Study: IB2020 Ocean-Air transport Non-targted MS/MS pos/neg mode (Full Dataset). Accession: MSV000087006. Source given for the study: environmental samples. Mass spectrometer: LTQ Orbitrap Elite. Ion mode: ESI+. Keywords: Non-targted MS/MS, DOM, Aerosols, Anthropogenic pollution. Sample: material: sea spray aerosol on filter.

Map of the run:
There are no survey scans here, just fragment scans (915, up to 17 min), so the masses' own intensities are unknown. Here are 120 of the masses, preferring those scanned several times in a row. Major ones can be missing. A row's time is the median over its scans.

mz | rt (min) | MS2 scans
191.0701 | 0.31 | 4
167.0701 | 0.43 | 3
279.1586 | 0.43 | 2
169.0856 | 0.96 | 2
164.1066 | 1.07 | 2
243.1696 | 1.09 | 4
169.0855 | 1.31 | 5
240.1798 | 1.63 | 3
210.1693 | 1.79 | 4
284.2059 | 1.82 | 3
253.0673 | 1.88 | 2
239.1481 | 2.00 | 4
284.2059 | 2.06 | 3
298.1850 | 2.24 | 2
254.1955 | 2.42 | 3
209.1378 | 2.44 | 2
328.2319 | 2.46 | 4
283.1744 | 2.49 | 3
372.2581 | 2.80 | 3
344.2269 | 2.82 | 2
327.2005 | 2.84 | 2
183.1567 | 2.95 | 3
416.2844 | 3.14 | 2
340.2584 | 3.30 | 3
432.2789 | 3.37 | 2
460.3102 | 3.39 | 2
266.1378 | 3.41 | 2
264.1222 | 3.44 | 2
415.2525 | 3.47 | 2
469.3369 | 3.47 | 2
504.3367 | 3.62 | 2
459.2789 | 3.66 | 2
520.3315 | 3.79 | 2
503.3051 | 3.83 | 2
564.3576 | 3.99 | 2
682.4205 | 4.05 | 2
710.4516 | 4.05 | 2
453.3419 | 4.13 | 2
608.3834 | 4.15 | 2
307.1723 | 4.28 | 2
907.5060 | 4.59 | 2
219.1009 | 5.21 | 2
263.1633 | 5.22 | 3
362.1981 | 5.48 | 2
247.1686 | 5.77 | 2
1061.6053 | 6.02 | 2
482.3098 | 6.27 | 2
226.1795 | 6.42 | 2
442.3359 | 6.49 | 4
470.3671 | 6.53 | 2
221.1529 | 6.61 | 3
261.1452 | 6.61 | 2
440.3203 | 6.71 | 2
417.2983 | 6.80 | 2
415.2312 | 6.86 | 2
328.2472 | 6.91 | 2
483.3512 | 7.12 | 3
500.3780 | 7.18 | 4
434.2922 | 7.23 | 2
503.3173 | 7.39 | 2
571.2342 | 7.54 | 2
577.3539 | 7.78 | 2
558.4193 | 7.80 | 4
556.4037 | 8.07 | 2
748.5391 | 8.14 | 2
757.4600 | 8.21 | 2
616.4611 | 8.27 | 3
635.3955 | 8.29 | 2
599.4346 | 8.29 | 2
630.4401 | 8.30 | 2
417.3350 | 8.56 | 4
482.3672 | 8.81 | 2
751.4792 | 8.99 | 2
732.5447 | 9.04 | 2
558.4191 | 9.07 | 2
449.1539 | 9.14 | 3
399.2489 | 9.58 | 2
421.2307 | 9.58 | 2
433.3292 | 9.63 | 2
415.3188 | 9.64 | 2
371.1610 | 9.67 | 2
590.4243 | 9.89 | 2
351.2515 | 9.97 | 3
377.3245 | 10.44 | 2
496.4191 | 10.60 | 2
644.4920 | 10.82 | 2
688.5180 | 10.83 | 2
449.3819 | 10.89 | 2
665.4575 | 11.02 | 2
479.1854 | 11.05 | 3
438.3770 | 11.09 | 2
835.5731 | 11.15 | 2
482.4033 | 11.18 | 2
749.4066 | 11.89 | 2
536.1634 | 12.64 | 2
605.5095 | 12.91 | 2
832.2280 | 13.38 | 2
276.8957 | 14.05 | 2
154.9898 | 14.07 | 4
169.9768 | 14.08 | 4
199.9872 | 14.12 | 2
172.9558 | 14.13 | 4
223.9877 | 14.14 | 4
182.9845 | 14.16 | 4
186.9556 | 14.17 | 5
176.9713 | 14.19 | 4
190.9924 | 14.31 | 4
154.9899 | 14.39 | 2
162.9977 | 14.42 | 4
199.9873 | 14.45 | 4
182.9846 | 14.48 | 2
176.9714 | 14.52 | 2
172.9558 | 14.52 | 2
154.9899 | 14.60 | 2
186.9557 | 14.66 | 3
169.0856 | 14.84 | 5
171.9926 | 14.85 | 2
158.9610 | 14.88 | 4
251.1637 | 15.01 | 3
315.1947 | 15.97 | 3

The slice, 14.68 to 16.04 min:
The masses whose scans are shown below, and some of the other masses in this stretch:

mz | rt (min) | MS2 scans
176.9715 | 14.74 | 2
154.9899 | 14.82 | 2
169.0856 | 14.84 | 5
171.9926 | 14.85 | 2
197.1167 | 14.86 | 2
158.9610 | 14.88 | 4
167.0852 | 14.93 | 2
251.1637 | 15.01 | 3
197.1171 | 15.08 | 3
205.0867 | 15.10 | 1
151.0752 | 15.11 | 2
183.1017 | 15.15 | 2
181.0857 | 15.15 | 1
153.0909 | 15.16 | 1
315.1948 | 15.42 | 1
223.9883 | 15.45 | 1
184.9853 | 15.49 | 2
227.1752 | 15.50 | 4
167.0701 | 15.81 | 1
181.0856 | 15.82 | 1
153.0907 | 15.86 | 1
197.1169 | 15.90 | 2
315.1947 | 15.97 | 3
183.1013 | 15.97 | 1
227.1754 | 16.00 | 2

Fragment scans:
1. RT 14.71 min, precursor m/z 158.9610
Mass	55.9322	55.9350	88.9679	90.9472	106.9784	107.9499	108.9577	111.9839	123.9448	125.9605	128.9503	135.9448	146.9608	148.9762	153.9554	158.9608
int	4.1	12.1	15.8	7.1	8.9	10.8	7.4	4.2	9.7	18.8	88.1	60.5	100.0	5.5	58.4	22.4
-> Likely inorganic or metal-containing ion.

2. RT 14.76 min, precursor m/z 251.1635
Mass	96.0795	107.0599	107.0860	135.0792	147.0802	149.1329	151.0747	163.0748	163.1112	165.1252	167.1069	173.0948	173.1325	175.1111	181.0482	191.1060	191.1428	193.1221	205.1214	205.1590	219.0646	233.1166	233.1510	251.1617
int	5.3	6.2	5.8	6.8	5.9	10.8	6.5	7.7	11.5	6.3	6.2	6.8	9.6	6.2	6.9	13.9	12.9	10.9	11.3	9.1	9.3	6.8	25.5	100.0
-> Peaks explained: 205.1214 C13H17O2+, 191.1428 C13H19O+, 191.1060 C12H15O2+, 163.1112 C11H15O+. Composition C15H23O3+; not identified further.
Ranked candidates for C15H22O3 [M+H]+: Isonardosinone, CC1CCC=C2C(=O)C3OC3C(C(C)(C)O)C21C: 13%; CC1CCC=C2C(O)=CC(=O)C(C(C)(C)O)C21C: 10%; other: 77%

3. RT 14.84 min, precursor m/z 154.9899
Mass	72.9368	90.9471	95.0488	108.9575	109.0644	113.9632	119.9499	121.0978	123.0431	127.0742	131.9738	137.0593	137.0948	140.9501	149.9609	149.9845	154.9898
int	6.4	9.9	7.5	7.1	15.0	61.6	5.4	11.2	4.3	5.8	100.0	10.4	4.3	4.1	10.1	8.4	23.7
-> Reads as iron adduct ion (FeC4H7N2O+).

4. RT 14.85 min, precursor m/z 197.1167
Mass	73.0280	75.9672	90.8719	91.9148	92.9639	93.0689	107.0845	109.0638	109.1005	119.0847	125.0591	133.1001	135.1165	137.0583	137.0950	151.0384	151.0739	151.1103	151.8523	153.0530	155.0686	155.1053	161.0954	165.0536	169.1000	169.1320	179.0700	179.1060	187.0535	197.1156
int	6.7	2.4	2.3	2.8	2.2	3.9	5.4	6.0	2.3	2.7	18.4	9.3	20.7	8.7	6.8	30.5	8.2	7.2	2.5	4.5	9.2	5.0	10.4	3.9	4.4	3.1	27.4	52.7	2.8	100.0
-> Fragments: 179.1060 C11H15O2+, 161.0954 C11H13O+, 135.1165 C10H15+, 125.0591 C7H9O2+. Likely Loliolide, CC1(C)CC(O)CC2(C)OC(=O)C=C12 or a close isomer (C11H16O3, [M+H]+). Likely class: Benzofurans.
Ranked candidates for C11H16O3 [M+H]+: Loliolide, CC1(C)CC(O)CC2(C)OC(=O)C=C12: 42%; other: 58%

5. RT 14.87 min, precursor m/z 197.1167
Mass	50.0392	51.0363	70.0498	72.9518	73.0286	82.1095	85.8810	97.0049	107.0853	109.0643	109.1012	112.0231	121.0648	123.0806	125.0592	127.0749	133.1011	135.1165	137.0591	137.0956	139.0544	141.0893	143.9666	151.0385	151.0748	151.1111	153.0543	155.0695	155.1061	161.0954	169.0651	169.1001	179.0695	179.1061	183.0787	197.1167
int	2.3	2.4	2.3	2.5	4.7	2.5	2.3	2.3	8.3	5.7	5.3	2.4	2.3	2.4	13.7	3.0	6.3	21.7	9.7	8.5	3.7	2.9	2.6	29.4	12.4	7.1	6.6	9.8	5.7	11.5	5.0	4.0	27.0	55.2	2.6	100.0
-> Likely Loliolide, CC1(C)CC(O)CC2(C)OC(=O)C=C12 or a close isomer (C11H16O3, [M+H]+). Likely class: Benzofurans.
Ranked candidates for C11H16O3 [M+H]+: Loliolide, CC1(C)CC(O)CC2(C)OC(=O)C=C12: 41%; other: 59%

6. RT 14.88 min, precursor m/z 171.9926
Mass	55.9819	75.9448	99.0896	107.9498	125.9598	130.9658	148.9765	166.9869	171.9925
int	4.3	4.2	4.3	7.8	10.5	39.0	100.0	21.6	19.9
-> Likely inorganic or metal-containing ion.

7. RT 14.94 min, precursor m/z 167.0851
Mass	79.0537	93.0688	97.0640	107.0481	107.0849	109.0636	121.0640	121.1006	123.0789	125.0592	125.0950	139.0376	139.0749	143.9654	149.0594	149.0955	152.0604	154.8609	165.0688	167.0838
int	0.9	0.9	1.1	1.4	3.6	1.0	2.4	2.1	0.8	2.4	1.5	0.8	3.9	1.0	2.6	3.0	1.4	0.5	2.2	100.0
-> Best ion formula, uncertain: C13H11+. May be an in-source fragment.

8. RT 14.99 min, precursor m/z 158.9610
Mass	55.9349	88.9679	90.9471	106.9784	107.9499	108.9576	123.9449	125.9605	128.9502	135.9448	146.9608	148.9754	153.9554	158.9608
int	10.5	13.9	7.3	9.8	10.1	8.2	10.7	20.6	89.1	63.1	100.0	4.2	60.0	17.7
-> Likely inorganic or metal-containing ion.

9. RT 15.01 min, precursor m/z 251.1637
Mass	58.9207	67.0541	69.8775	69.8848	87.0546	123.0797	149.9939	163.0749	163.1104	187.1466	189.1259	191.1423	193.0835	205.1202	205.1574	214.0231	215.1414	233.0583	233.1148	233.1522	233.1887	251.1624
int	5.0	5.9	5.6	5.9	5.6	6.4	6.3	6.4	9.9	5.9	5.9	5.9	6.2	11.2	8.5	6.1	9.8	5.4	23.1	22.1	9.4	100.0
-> Composition C15H23O3+; not identified further.

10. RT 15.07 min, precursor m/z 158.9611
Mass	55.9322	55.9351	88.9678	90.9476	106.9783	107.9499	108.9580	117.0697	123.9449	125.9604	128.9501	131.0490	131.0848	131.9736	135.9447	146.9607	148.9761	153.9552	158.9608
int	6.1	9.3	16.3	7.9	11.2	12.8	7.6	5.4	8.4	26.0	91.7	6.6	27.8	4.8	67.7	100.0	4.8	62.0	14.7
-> Likely inorganic or metal-containing ion.

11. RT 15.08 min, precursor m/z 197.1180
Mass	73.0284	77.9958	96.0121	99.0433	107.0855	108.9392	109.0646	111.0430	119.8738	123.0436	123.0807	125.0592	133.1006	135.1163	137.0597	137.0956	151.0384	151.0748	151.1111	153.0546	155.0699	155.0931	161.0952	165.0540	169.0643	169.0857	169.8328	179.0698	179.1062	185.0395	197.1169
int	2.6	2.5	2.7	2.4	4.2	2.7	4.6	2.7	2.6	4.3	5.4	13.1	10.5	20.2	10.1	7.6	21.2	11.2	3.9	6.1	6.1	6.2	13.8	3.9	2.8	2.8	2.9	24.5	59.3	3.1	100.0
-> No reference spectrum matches. No confident formula. Precursor loses H2O to 179.1062, C3H6 to 155.0699. Low-mass fragments fit 137.0956 C9H13O+, 137.0597 C8H9O2+, 135.1163 C10H15+, 133.1006 C10H13+, 125.0592 C7H9O2+.

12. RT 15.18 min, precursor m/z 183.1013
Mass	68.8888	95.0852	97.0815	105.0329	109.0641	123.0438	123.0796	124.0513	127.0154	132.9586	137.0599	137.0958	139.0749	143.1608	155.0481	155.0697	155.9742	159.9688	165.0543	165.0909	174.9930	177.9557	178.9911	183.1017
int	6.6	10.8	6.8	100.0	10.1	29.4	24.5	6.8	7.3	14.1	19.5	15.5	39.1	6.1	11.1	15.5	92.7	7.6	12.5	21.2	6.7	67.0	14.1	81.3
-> Assigned product ions: 139.0749 C8H11O2+, 105.0329 C7H5O+. C10H15O3+; most likely C10H14O3 as [M+H]+. No structure assigned.

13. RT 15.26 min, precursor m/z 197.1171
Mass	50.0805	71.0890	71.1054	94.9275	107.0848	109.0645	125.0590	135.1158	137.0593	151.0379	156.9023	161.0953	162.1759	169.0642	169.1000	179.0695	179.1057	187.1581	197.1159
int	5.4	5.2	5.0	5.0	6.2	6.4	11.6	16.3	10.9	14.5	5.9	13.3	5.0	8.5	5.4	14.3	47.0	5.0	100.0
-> Tentatively Loliolide, CC1(C)CC(O)CC2(C)OC(=O)C=C12 or a related isomer (C11H16O3, [M+H]+). Likely class: Benzofurans.
Ranked candidates for C11H16O3 [M+H]+: Loliolide, CC1(C)CC(O)CC2(C)OC(=O)C=C12: 39%; CC1(C)CC(O)CC2(C)OC1=CC2=O: 12%; other: 49%

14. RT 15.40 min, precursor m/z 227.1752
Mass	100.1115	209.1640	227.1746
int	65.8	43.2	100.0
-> Tentatively 1,8-diazacyclotetradecane-2,7-dione, O=C1CCCCC(=O)NCCCCCCN1 (C12H22N2O2, [M+H]+).
Ranked candidates for C12H22N2O2 [M+H]+: 1,8-diazacyclotetradecane-2,7-dione, O=C1CCCCC(=O)NCCCCCCN1: 64%; other: 36%

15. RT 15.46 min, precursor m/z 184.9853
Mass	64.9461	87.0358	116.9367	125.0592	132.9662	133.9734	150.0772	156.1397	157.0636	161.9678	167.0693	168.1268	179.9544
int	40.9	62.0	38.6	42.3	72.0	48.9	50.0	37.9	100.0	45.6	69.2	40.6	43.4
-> Likely inorganic or metal-containing ion. This scan alone may not settle the call.

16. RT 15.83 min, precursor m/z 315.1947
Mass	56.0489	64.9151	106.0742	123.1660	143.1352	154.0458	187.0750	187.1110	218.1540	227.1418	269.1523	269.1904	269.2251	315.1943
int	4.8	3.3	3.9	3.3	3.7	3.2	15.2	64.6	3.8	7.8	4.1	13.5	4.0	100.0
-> Tentatively CC(C)c1ccc2c(c1)C(=O)CC1C(C)(C(=O)O)CCCC21C (C20H26O3, [M+H]+). Likely class: Prenol lipids. This scan alone may not settle the call.
Ranked candidates for C20H26O3 [M+H]+: CC(C)c1ccc2c(c1)C(=O)CC1C(C)(C(=O)O)CCCC21C: 66%; CC(C)c1ccc2c(c1)CC(=O)C1C(C)(C(=O)O)CCCC21C: 5%; CC(C)c1ccc2c(c1)C(=O)CC1C(C)(OC=O)CCCC21C: 4%; CC(C)c1ccc2c(c1)C(=O)CC1(C)C(C(=O)O)CCCC21C: 3%; other: 22%

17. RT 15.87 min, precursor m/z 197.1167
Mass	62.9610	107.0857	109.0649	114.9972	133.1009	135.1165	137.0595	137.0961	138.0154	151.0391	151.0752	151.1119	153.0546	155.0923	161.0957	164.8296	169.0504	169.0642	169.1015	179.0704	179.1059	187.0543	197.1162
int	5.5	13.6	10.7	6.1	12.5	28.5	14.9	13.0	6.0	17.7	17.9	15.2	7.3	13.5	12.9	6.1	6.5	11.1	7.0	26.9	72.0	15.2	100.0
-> Likely Loliolide, CC1(C)CC(O)CC2(C)OC(=O)C=C12 or a close isomer (C11H16O3, [M+H]+).
Ranked candidates for C11H16O3 [M+H]+: Loliolide, CC1(C)CC(O)CC2(C)OC(=O)C=C12: 42%; other: 58%

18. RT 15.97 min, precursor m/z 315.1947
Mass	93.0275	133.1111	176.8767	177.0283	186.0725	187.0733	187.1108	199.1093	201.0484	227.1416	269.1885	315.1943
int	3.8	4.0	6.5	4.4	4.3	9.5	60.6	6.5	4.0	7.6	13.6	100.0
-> Tentatively CC(C)c1ccc2c(c1)C(=O)CC1C(C)(C(=O)O)CCCC21C (C20H26O3, [M+H]+). Likely class: Prenol lipids. This scan alone may not settle the call.
Ranked candidates for C20H26O3 [M+H]+: CC(C)c1ccc2c(c1)C(=O)CC1C(C)(C(=O)O)CCCC21C: 58%; CC(C)c1ccc2c(c1)C(=O)CC1C(C)(C)CCCC21C(=O)O: 5%; CC(C)c1ccc2c(c1)C(=O)CC1C(C)(OC=O)CCCC21C: 4%; CC(C)c1ccc2c(c1)CC(=O)C1C(C)(C(=O)O)CCCC21C: 4%; CC(C)c1ccc2c(c1)C(=O)CC1(C)C(C(=O)O)CCCC21C: 3%; other: 26%

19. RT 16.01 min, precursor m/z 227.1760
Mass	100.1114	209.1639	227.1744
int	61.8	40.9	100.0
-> Tentatively 1,8-diazacyclotetradecane-2,7-dione, O=C1CCCCC(=O)NCCCCCCN1 (C12H22N2O2, [M+H]+).
Ranked candidates for C12H22N2O2 [M+H]+: 1,8-diazacyclotetradecane-2,7-dione, O=C1CCCCC(=O)NCCCCCCN1: 65%; other: 35%

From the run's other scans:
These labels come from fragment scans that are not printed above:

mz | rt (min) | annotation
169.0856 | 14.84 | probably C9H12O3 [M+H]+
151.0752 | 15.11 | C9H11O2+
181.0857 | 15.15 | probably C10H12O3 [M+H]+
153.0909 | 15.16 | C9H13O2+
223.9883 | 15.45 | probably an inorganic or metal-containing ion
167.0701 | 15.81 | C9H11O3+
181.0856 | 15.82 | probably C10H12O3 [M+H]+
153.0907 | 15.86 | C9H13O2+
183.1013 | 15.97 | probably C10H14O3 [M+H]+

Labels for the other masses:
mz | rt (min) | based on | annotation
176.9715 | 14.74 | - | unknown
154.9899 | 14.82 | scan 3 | probably an iron adduct ion
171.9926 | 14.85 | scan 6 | probably an inorganic or metal-containing ion
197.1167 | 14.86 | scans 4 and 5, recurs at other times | likely Loliolide or an isomer, C11H16O3 [M+H]+ (perhaps background, or a peak's tail)
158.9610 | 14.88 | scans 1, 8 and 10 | probably an inorganic or metal-containing ion
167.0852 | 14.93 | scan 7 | tentatively C13H11+
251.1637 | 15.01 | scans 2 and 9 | C15H23O3+
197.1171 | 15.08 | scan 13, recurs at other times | tentatively Loliolide or an isomer, C11H16O3 [M+H]+ (perhaps background, or a peak's tail)
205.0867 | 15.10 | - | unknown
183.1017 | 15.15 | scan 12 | probably C10H14O3 [M+H]+
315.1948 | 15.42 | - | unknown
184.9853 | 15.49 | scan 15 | probably an inorganic or metal-containing ion
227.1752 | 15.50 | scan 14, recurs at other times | tentatively 1,8-diazacyclotetradecane-2,7-dione, C12H22N2O2 [M+H]+, usually a lab contaminant (perhaps background, or a peak's tail)
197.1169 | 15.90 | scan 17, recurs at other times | likely Loliolide or an isomer, C11H16O3 [M+H]+ (perhaps background, or a peak's tail)
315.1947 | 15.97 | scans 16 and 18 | tentatively CC(C)c1ccc2c(c1)C(=O)CC1C(C)(C(=O)O)CCCC21C, C20H26O3 [M+H]+
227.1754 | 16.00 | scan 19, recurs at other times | tentatively 1,8-diazacyclotetradecane-2,7-dione, C12H22N2O2 [M+H]+, usually a lab contaminant (perhaps background, or a peak's tail)